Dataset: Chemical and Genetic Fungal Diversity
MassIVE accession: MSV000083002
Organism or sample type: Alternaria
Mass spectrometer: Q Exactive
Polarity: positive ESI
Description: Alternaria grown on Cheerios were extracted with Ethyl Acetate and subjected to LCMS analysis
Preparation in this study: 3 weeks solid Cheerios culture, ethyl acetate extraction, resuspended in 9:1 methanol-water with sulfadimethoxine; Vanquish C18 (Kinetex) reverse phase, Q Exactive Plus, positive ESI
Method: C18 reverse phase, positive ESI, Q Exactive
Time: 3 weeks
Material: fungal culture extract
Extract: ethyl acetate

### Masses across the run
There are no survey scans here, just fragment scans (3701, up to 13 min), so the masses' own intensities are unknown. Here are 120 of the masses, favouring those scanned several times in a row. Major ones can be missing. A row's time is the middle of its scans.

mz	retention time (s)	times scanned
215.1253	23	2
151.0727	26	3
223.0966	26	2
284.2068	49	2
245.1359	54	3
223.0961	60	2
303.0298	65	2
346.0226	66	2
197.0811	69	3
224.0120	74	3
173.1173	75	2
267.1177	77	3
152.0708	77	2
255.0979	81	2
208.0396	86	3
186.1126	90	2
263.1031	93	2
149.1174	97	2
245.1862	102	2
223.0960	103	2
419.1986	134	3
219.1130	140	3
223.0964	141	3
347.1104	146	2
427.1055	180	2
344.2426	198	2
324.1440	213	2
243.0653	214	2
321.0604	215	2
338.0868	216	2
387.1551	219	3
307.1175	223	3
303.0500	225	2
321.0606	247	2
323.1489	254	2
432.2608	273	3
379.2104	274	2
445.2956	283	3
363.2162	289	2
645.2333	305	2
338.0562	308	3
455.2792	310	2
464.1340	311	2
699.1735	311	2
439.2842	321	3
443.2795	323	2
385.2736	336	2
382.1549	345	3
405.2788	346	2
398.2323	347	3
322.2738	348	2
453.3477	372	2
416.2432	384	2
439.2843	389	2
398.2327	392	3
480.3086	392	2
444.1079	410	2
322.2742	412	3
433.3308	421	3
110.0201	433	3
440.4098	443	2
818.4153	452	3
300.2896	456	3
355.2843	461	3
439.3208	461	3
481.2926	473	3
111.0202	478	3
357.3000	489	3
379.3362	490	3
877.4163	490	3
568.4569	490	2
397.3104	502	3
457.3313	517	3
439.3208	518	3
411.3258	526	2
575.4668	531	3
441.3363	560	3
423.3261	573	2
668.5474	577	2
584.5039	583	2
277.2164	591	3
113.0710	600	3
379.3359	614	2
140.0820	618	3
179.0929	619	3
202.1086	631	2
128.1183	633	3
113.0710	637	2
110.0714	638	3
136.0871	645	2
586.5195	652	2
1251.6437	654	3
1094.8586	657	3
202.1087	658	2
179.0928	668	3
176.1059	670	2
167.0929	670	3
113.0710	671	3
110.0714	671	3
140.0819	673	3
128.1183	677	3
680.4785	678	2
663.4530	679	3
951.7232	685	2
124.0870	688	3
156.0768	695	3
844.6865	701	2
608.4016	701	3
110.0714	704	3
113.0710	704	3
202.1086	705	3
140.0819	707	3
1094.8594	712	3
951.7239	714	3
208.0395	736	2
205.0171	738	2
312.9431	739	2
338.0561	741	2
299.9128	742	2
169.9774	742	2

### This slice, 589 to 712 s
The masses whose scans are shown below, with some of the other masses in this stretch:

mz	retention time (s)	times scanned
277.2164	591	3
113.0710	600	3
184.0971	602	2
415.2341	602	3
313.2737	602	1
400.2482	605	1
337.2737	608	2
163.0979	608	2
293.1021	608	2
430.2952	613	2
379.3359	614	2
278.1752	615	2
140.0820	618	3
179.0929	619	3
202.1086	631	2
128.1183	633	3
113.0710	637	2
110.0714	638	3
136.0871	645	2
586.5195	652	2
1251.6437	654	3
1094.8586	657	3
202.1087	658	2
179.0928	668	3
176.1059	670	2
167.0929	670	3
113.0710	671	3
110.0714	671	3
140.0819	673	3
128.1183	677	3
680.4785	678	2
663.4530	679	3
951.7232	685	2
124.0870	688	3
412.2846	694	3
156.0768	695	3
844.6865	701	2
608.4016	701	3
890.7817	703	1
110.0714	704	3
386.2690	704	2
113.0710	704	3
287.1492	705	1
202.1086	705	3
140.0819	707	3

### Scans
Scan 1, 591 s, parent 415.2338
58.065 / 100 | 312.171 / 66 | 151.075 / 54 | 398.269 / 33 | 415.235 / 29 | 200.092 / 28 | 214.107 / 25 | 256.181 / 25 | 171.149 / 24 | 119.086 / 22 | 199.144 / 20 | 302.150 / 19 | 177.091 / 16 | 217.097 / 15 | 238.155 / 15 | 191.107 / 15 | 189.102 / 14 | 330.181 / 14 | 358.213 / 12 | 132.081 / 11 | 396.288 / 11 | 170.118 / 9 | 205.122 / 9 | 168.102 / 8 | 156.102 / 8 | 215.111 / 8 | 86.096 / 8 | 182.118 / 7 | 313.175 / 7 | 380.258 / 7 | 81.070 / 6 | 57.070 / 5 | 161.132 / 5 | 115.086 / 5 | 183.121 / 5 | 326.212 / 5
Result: Tentatively Tentoxin, CC(C)CC1NC(=O)C(C)N(C)C(=O)CNC(=O)C(=Cc2ccccc2)N(C)C1=O or a related isomer (C22H30N4O4, [M+H]+). Class: Carboxylic acids and derivatives.
Annotated peaks: 415.235 C22H31N4O4+ (precursor); 358.213 C20H28N3O3+ loss of C2H3NO; 330.181 C18H24N3O3+ loss of C4H7NO; 326.212 C21H28NO2+ loss of CH3N3O2; 312.171 C18H22N3O2+; 302.150 C16H20N3O3+; 256.181 C16H22N3+; 238.155 C12H20N3O2+; 217.097 C12H13N2O2+; 214.107 C10H16NO4+; 205.122 C13H17O2+; 200.092 C9H14NO4+; 199.144 C10H19N2O2+; 191.107 C12H15O2+; 189.102 C11H13N2O+; 182.118 C10H16NO2+; 177.091 C11H13O2+; 171.149 C9H19N2O+; 170.118 C9H16NO2+; 168.102 C9H14NO2+; 161.132 C12H17+; 156.102 C8H14NO2+; 151.075 C9H11O2+; 132.081 C9H10N+; 119.086 C9H11+; 115.086 C5H11N2O+; 86.096 C5H12N+; 81.070 C6H9+; 58.065 C3H8N+; 57.070 C4H9+

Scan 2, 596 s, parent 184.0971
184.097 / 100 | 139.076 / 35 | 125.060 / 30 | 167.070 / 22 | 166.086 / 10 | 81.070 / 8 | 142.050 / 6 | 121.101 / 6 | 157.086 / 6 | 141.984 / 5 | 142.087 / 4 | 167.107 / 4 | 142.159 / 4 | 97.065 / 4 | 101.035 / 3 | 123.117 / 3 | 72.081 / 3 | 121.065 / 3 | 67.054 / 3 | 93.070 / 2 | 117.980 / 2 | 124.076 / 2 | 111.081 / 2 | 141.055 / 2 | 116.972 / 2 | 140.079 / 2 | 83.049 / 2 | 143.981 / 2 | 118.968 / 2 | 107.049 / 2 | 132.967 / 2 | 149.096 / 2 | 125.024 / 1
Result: Composition C9H14NO3+; not identified further.
Annotated peaks: 184.097 C9H14NO3+ (precursor); 167.070 C9H11O3+ loss of NH3; 166.086 C9H12NO2+ loss of H2O; 157.086 C8H13O3+ loss of HCN; 142.087 C7H12NO2+ loss of C2H2O; 142.050 C6H8NO3+ loss of C3H6; 141.055 C7H9O3+ loss of C2H5N; 139.076 C8H11O2+ loss of CH3NO; 125.060 C7H9O2+ loss of C2H5NO; 125.024 C6H5O3+ loss of C3H9N; 124.076 C7H10NO+ loss of C2H4O2; 121.065 C8H9O+ loss of CH5NO2; 111.081 C7H11O+ loss of C2H3NO2; 107.049 C7H7O+ loss of C2H7NO2; 97.065 C6H9O+ loss of C3H5NO2; 93.070 C7H9+ loss of C2H5NO3; 83.049 C5H7O+; 81.070 C6H9+; 72.081 C4H10N+; 67.054 C5H7+

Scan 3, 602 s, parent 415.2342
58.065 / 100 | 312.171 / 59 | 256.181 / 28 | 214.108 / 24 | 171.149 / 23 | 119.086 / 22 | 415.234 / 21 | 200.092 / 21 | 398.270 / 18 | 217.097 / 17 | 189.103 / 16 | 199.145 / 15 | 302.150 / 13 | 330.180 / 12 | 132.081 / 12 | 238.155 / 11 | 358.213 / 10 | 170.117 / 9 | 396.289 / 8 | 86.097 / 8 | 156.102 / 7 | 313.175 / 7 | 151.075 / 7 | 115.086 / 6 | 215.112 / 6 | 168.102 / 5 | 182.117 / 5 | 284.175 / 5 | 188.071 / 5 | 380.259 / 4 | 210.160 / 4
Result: Formula C22H30N4O4, ion [M+H]+. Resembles Tentoxin (CC(C)CC1NC(=O)C(C)N(C)C(=O)CNC(=O)C(=Cc2ccccc2)N(C)C1=O) but not peak for peak; possibly an isomer. Compound class: Organic acids and derivatives / Carboxylic acids and derivatives.
Annotated peaks: 415.234 C22H31N4O4+ (precursor); 358.213 C20H28N3O3+ loss of C2H3NO; 330.180 C18H24N3O3+ loss of C4H7NO; 312.171 C18H22N3O2+; 302.150 C16H20N3O3+; 284.175 C17H22N3O+; 256.181 C16H22N3+; 238.155 C12H20N3O2+; 217.097 C12H13N2O2+; 210.160 C11H20N3O+; 199.145 C10H19N2O2+; 189.103 C11H13N2O+; 188.071 C11H10NO2+; 171.149 C9H19N2O+; 132.081 C9H10N+; 115.086 C5H11N2O+; 86.097 C5H12N+; 58.065 C3H8N+

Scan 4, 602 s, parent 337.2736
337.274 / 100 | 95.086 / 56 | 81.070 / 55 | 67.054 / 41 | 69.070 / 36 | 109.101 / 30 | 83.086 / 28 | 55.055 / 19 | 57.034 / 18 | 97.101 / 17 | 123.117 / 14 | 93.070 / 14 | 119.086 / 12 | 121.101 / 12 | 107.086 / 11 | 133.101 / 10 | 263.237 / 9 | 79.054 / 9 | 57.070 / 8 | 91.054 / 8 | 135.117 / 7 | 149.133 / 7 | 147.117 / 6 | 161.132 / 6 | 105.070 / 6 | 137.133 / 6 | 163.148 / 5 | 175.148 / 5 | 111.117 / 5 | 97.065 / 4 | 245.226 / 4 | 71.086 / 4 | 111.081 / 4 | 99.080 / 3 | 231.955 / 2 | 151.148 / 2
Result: Composition C21H37O3+; not identified further. May be an in-source fragment.
Annotated peaks: 337.274 C21H37O3+ (precursor); 263.237 C18H31O+ loss of C3H6O2; 245.226 C18H29+ loss of C3H8O3; 175.148 C13H19+; 163.148 C12H19+; 161.132 C12H17+; 151.148 C11H19+; 149.133 C11H17+; 147.117 C11H15+; 137.133 C10H17+; 135.117 C10H15+; 133.101 C10H13+; 123.117 C9H15+; 119.086 C9H11+; 111.117 C8H15+; 111.081 C7H11O+; 109.101 C8H13+; 107.086 C8H11+; 105.070 C8H9+; 99.080 C6H11O+; 97.101 C7H13+; 97.065 C6H9O+; 95.086 C7H11+; 93.070 C7H9+; 91.054 C7H7+; 83.086 C6H11+; 81.070 C6H9+; 79.054 C6H7+; 71.086 C5H11+; 69.070 C5H9+; 67.054 C5H7+; 57.070 C4H9+; 57.034 C3H5O+; 55.055 C4H7+

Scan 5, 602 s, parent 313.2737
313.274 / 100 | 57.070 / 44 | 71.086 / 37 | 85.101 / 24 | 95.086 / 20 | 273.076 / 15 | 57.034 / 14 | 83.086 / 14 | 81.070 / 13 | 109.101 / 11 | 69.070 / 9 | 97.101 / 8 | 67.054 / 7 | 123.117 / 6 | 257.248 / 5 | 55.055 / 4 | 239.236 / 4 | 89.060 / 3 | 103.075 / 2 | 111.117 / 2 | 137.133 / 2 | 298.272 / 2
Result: Composition C19H37O3+; not identified further. Class: Glycerolipids.
Annotated peaks: 313.274 C19H37O3+ (precursor); 257.248 C16H33O2+ loss of C3H4O; 239.236 C16H31O+ loss of C3H6O2; 137.133 C10H17+; 123.117 C9H15+; 111.117 C8H15+; 109.101 C8H13+; 103.075 C5H11O2+; 97.101 C7H13+; 95.086 C7H11+; 85.101 C6H13+; 83.086 C6H11+; 81.070 C6H9+; 71.086 C5H11+; 69.070 C5H9+; 67.054 C5H7+; 57.070 C4H9+; 57.034 C3H5O+; 55.055 C4H7+

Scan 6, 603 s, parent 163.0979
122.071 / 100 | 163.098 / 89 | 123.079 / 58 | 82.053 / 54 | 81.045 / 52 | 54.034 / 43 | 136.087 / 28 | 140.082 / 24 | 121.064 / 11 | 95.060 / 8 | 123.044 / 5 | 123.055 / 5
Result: Composition C8H11N4+; not identified further.
Annotated peaks: 163.098 C8H11N4+ (precursor); 136.087 C7H10N3+ loss of HCN; 123.079 C6H9N3+•; 122.071 C6H8N3+ loss of C2H3N; 121.064 C6H7N3+•; 95.060 C5H7N2+ loss of C3H4N2; 81.045 C4H5N2+ loss of C4H6N2; 54.034 C3H4N+

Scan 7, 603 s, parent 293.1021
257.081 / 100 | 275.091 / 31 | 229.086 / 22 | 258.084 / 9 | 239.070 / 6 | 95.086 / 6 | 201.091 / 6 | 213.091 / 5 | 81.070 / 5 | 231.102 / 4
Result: [M+H]+ of C15H16O6. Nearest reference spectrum Altenuene, COc1cc(O)c2c(c1)C1=CC(O)C(O)CC1(C)OC2=O; the fit is partial, so an isomer is as likely. Class: Benzopyrans.
Annotated peaks: 275.091 C15H15O5+ loss of H2O; 257.081 C15H13O4+ loss of 2 H2O; 239.070 C15H11O3+ loss of 3 H2O; 231.102 C14H15O3+ loss of CH2O3; 229.086 C14H13O3+ loss of CH2O2 + H2O; 213.091 C14H13O2+ loss of CH4O4; 201.091 C13H13O2+ loss of C2H4O4

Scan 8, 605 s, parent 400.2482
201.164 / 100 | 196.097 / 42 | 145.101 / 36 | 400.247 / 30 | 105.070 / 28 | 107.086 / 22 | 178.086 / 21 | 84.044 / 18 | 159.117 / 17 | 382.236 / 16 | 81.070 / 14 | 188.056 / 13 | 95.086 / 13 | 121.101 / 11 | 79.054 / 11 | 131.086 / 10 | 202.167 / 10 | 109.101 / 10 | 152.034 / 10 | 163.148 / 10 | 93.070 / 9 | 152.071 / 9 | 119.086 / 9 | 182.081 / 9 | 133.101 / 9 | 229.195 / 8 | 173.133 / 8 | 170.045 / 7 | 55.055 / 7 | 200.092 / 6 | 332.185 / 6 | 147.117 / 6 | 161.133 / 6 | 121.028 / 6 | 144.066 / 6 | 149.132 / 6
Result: Level 3: C24H33NO4 | [M+H]+ | Altersetin or isomer | OC1=NC(C(C)O)C(=O)C1=C(O)C1(C)C(C=CC=CC)C=CC2CC(C)CCC21 Ambiguous: CC=CC=CC1C=CC2CC(C)CCC2C1(C)C(=O)c1c(O)[nH]c(C(C)O)c1O fits too. (Organoheterocyclic compounds > Pyrrolines).
Annotated peaks: 400.247 C24H34NO4+ (precursor); 332.185 C19H26NO4+ loss of C5H8; 201.164 C15H21+; 196.097 C10H14NO3+; 182.081 C9H12NO3+; 178.086 C10H12NO2+; 173.133 C13H17+; 170.045 C7H8NO4+; 163.148 C12H19+; 161.133 C12H17+; 159.117 C12H15+; 152.071 C8H10NO2+; 152.034 C7H6NO3+; 147.117 C11H15+; 145.101 C11H13+; 133.101 C10H13+; 131.086 C10H11+; 121.028 C7H5O2+; 119.086 C9H11+; 109.101 C8H13+; 107.086 C8H11+; 105.070 C8H9+; 95.086 C7H11+; 93.070 C7H9+; 84.044 C4H6NO+; 81.070 C6H9+; 79.054 C6H7+

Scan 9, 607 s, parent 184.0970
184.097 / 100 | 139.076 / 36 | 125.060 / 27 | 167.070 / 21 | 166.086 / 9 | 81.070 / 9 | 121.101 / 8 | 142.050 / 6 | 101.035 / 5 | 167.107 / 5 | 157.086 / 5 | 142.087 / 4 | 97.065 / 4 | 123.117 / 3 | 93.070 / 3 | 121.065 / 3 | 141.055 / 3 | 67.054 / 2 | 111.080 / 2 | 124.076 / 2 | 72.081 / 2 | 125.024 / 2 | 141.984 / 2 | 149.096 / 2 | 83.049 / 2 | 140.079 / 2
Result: Likely formula C9H13NO3 ([M+H]+, ion C9H14NO3+).
Candidates for C9H13NO3 [M+H]+, with the chance of each: 3-Aipta, CC(=O)C1=C(O)C(C(C)C)NC1=O, p=0.15; other, p=0.85
Annotated peaks: 184.097 C9H14NO3+ (precursor); 167.070 C9H11O3+ loss of NH3; 166.086 C9H12NO2+ loss of H2O; 157.086 C8H13O3+ loss of HCN; 142.087 C7H12NO2+ loss of C2H2O; 142.050 C6H8NO3+ loss of C3H6; 141.055 C7H9O3+ loss of C2H5N; 139.076 C8H11O2+ loss of CH3NO; 125.060 C7H9O2+ loss of C2H5NO; 125.024 C6H5O3+ loss of C3H9N; 124.076 C7H10NO+ loss of C2H4O2; 121.065 C8H9O+ loss of CH5NO2; 111.080 C7H11O+ loss of C2H3NO2; 97.065 C6H9O+ loss of C3H5NO2; 93.070 C7H9+ loss of C2H5NO3; 83.049 C5H7O+; 81.070 C6H9+; 72.081 C4H10N+; 67.054 C5H7+

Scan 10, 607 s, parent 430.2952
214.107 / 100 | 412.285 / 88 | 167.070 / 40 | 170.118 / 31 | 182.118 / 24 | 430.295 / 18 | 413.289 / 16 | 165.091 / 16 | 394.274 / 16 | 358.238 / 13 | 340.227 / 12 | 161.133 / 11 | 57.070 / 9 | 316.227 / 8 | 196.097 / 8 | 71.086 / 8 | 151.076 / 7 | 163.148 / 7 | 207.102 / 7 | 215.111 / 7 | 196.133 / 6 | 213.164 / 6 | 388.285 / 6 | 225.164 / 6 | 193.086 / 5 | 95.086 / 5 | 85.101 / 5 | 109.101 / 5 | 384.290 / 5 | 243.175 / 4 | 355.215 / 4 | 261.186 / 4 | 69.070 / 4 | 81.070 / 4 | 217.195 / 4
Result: [M+H]+ of C26H39NO4; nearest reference CCC(C)c1c(O)c(C(=O)C2C3C(C)CC(C)CC3C=CC2C2(C)OC2C)c(O)n1C, or a close isomer.
Annotated peaks: 430.295 C26H40NO4+ (precursor); 412.285 C26H38NO3+ loss of H2O; 394.274 C26H36NO2+ loss of 2 H2O; 388.285 C24H38NO3+ loss of C2H2O; 384.290 C25H38NO2+ loss of CH2O2; 358.238 C22H32NO3+ loss of C4H8O; 340.227 C22H30NO2+ loss of C4H10O2; 316.227 C20H30NO2+; 261.186 C17H25O2+; 243.175 C17H23O+; 225.164 C17H21+; 217.195 C16H25+; 214.107 C10H16NO4+; 213.164 C16H21+; 196.133 C11H18NO2+; 196.097 C10H14NO3+; 182.118 C10H16NO2+; 170.118 C9H16NO2+; 163.148 C12H19+; 161.133 C12H17+; 109.101 C8H13+; 95.086 C7H11+; 81.070 C6H9+; 69.070 C5H9+; 57.070 C4H9+

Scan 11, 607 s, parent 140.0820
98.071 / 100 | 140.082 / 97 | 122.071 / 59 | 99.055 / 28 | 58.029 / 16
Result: Likely formula C6H9N3O ([M+H]+, ion C6H10N3O+).
Annotated peaks: 140.082 C6H10N3O+ (precursor); 122.071 C6H8N3+ loss of H2O; 99.055 C4H7N2O+ loss of C2H3N; 98.071 C4H8N3+ loss of C2H2O; 58.029 C2H4NO+ loss of C4H6N2

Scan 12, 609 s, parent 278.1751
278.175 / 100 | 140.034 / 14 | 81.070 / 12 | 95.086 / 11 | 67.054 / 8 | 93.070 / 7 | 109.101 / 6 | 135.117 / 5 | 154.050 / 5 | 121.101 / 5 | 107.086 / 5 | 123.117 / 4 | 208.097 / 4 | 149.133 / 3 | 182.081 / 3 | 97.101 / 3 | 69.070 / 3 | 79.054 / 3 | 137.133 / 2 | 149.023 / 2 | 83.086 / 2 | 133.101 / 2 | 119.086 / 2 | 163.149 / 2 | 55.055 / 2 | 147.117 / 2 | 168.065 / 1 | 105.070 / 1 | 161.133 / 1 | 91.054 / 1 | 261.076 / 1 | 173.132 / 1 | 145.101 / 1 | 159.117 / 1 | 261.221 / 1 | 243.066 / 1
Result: Likely formula C16H23NO3 ([M+H]+, ion C16H24NO3+).
Candidates for C16H23NO3 [M+H]+, with the chance of each: Cordypyridone B, C=CC1(C)CC(C)CC(C)C1c1c(O)ccn(O)c1=O, p=0.18; CC1CC(C)C2c3c(ccn(O)c3=O)OC(C)C2(C)C1, p=0.08; Asperpyridone A, COn1ccc2c(c1=O)C1C(C)CC(C)CC1C(C)O2, p=0.04; Hypocrellutin A, CC1CC(C)C2c3c(ccn(O)c3=O)OC(C)(C1)C2C, p=0.04; Methyl pyridoxatin, C=CC1CC(C)CC(C)C1c1c(O)ccn(OC)c1=O, p=0.03; other, p=0.63
Annotated peaks: 278.175 C16H24NO3+ (precursor); 208.097 C11H14NO3+ loss of C5H10; 182.081 C9H12NO3+ loss of C7H12; 173.132 C13H17+; 168.065 C8H10NO3+; 163.149 C12H19+; 161.133 C12H17+; 159.117 C12H15+; 154.050 C7H8NO3+; 149.133 C11H17+; 149.023 C8H5O3+; 147.117 C11H15+; 145.101 C11H13+; 140.034 C6H6NO3+; 137.133 C10H17+; 135.117 C10H15+; 133.101 C10H13+; 123.117 C9H15+; 119.086 C9H11+; 109.101 C8H13+; 107.086 C8H11+; 105.070 C8H9+; 97.101 C7H13+; 95.086 C7H11+; 93.070 C7H9+; 91.054 C7H7+; 83.086 C6H11+; 81.070 C6H9+; 79.054 C6H7+; 69.070 C5H9+; 67.054 C5H7+; 55.055 C4H7+

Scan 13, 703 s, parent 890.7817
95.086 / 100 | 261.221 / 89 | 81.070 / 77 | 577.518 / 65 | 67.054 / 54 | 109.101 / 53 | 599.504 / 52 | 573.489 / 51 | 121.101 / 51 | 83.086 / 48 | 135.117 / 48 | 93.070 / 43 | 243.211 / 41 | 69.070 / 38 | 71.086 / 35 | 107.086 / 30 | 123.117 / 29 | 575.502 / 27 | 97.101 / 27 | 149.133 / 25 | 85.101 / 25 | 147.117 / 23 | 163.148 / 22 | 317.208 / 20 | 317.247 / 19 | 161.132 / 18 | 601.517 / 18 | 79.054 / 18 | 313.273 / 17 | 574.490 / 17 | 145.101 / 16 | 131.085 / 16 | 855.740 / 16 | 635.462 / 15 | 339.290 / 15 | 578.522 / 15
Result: Tentative composition C55H104NO7+.
Annotated peaks: 577.518 C37H69O4+; 575.502 C37H67O4+; 573.489 C37H65O4+; 339.290 C21H39O3+; 317.247 C21H33O2+; 261.221 C18H29O+; 243.211 C18H27+; 163.148 C12H19+; 161.132 C12H17+; 149.133 C11H17+; 147.117 C11H15+; 145.101 C11H13+; 135.117 C10H15+; 131.085 C10H11+; 123.117 C9H15+; 109.101 C8H13+; 107.086 C8H11+; 97.101 C7H13+; 95.086 C7H11+; 93.070 C7H9+; 85.101 C6H13+; 83.086 C6H11+; 81.070 C6H9+; 79.054 C6H7+; 71.086 C5H11+; 69.070 C5H9+; 67.054 C5H7+

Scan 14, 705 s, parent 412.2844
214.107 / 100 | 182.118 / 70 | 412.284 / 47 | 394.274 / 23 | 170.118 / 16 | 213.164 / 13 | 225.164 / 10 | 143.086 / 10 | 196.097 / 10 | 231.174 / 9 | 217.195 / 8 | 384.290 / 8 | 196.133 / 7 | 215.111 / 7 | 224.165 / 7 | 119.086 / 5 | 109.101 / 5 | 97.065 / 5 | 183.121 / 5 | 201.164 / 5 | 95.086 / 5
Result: Composition C26H38NO3+; not identified further. Class: Prenol lipids.
Annotated peaks: 412.284 C26H38NO3+ (precursor); 394.274 C26H36NO2+ loss of H2O; 384.290 C25H38NO2+ loss of CO; 231.174 C16H23O+; 225.164 C17H21+; 224.165 C13H22NO2+; 217.195 C16H25+; 213.164 C16H21+; 201.164 C15H21+; 196.133 C11H18NO2+; 196.097 C10H14NO3+; 182.118 C10H16NO2+; 170.118 C9H16NO2+; 143.086 C11H11+; 119.086 C9H11+; 109.101 C8H13+; 97.065 C6H9O+; 95.086 C7H11+

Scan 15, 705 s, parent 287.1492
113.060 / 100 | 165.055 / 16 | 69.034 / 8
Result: Tentatively C=C(C)C(=O)OCCOCCOCCOC(=O)C(=C)C (C14H22O6, [M+H]+). Class: Carboxylic acids and derivatives.
Candidates for C14H22O6 [M+H]+, with the chance of each: C=C(C)C(=O)OCCOCCOCCOC(=O)C(=C)C, p=0.69; other, p=0.31
Annotated peaks: 113.060 C6H9O2+; 69.034 C4H5O+

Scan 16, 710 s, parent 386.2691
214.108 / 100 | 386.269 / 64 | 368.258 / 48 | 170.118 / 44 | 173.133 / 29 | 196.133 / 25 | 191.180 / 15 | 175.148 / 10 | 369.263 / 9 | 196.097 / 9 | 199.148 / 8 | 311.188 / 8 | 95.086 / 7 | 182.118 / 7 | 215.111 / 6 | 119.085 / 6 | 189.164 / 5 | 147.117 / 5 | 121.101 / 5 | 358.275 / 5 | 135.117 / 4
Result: Likely formula C24H35NO3 ([M+H]+, ion C24H36NO3+).
Annotated peaks: 386.269 C24H36NO3+ (precursor); 368.258 C24H34NO2+ loss of H2O; 358.275 C23H36NO2+ loss of CO; 199.148 C15H19+; 196.133 C11H18NO2+; 196.097 C10H14NO3+; 191.180 C14H23+; 189.164 C14H21+; 182.118 C10H16NO2+; 175.148 C13H19+; 173.133 C13H17+; 170.118 C9H16NO2+; 147.117 C11H15+; 135.117 C10H15+; 119.085 C9H11+; 95.086 C7H11+

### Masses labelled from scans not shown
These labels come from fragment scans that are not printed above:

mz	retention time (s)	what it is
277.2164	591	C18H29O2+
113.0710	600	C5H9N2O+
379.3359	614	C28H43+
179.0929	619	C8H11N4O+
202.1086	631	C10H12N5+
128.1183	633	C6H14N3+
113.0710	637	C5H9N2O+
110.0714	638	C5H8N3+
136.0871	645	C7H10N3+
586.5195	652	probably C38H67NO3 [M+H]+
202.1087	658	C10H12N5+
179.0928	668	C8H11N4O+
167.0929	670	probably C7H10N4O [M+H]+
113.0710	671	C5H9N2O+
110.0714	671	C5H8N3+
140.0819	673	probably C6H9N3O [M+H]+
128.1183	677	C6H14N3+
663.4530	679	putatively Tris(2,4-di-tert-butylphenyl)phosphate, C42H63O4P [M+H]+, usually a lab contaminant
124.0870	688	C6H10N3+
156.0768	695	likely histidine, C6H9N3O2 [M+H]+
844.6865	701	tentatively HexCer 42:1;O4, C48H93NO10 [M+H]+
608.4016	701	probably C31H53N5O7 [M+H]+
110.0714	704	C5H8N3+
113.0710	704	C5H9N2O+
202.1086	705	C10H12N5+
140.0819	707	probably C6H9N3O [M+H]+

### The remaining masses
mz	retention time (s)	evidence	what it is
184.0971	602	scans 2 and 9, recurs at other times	probably C9H13NO3 [M+H]+ (perhaps background, or a peak's tail)
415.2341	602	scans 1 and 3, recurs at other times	tentatively Tentoxin or an isomer, C22H30N4O4 [M+H]+ (perhaps background, or a peak's tail)
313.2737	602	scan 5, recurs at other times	C19H37O3+ (perhaps background, or a peak's tail)
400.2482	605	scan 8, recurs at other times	tentatively Altersetin or an isomer, C24H33NO4 [M+H]+ (perhaps background, or a peak's tail)
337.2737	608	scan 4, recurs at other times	C21H37O3+ (perhaps background, or a peak's tail)
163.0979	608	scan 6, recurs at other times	C8H11N4+ (perhaps background, or a peak's tail)
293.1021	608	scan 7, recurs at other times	tentatively Altenuene or an isomer, C15H16O6 [M+H]+ (perhaps background, or a peak's tail)
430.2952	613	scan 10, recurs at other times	tentatively CCC(C)c1c(O)c(C(=O)C2C3C(C)CC(C)CC3C=CC2C2(C)OC2C)c(O)n1C or an isomer, C26H39NO4 [M+H]+ (perhaps background, or a peak's tail)
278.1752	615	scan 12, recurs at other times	probably C16H23NO3 [M+H]+ (perhaps background, or a peak's tail)
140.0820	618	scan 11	probably C6H9N3O [M+H]+
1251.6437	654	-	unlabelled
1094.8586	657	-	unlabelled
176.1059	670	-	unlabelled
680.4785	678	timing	probably [M+NH4]+ of the molecule that gives 663.4530 (putatively Tris(2,4-di-tert-butylphenyl)phosphate), usually a lab contaminant
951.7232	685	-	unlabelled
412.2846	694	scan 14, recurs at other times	C26H38NO3+ (perhaps background, or a peak's tail)
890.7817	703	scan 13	tentatively C55H104NO7+
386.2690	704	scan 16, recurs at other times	probably C24H35NO3 [M+H]+ (perhaps background, or a peak's tail)
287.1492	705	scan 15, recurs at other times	tentatively C=C(C)C(=O)OCCOCCOCCOC(=O)C(=C)C, C14H22O6 [M+H]+, usually a lab contaminant (perhaps background, or a peak's tail)

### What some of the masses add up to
- At 679 s, 2 masses probably come from one molecule, putatively Tris(2,4-di-tert-butylphenyl)phosphate (C42H63O4P), usually a lab contaminant: 663.4530 [M+H]+ and 680.4785 [M+NH4]+.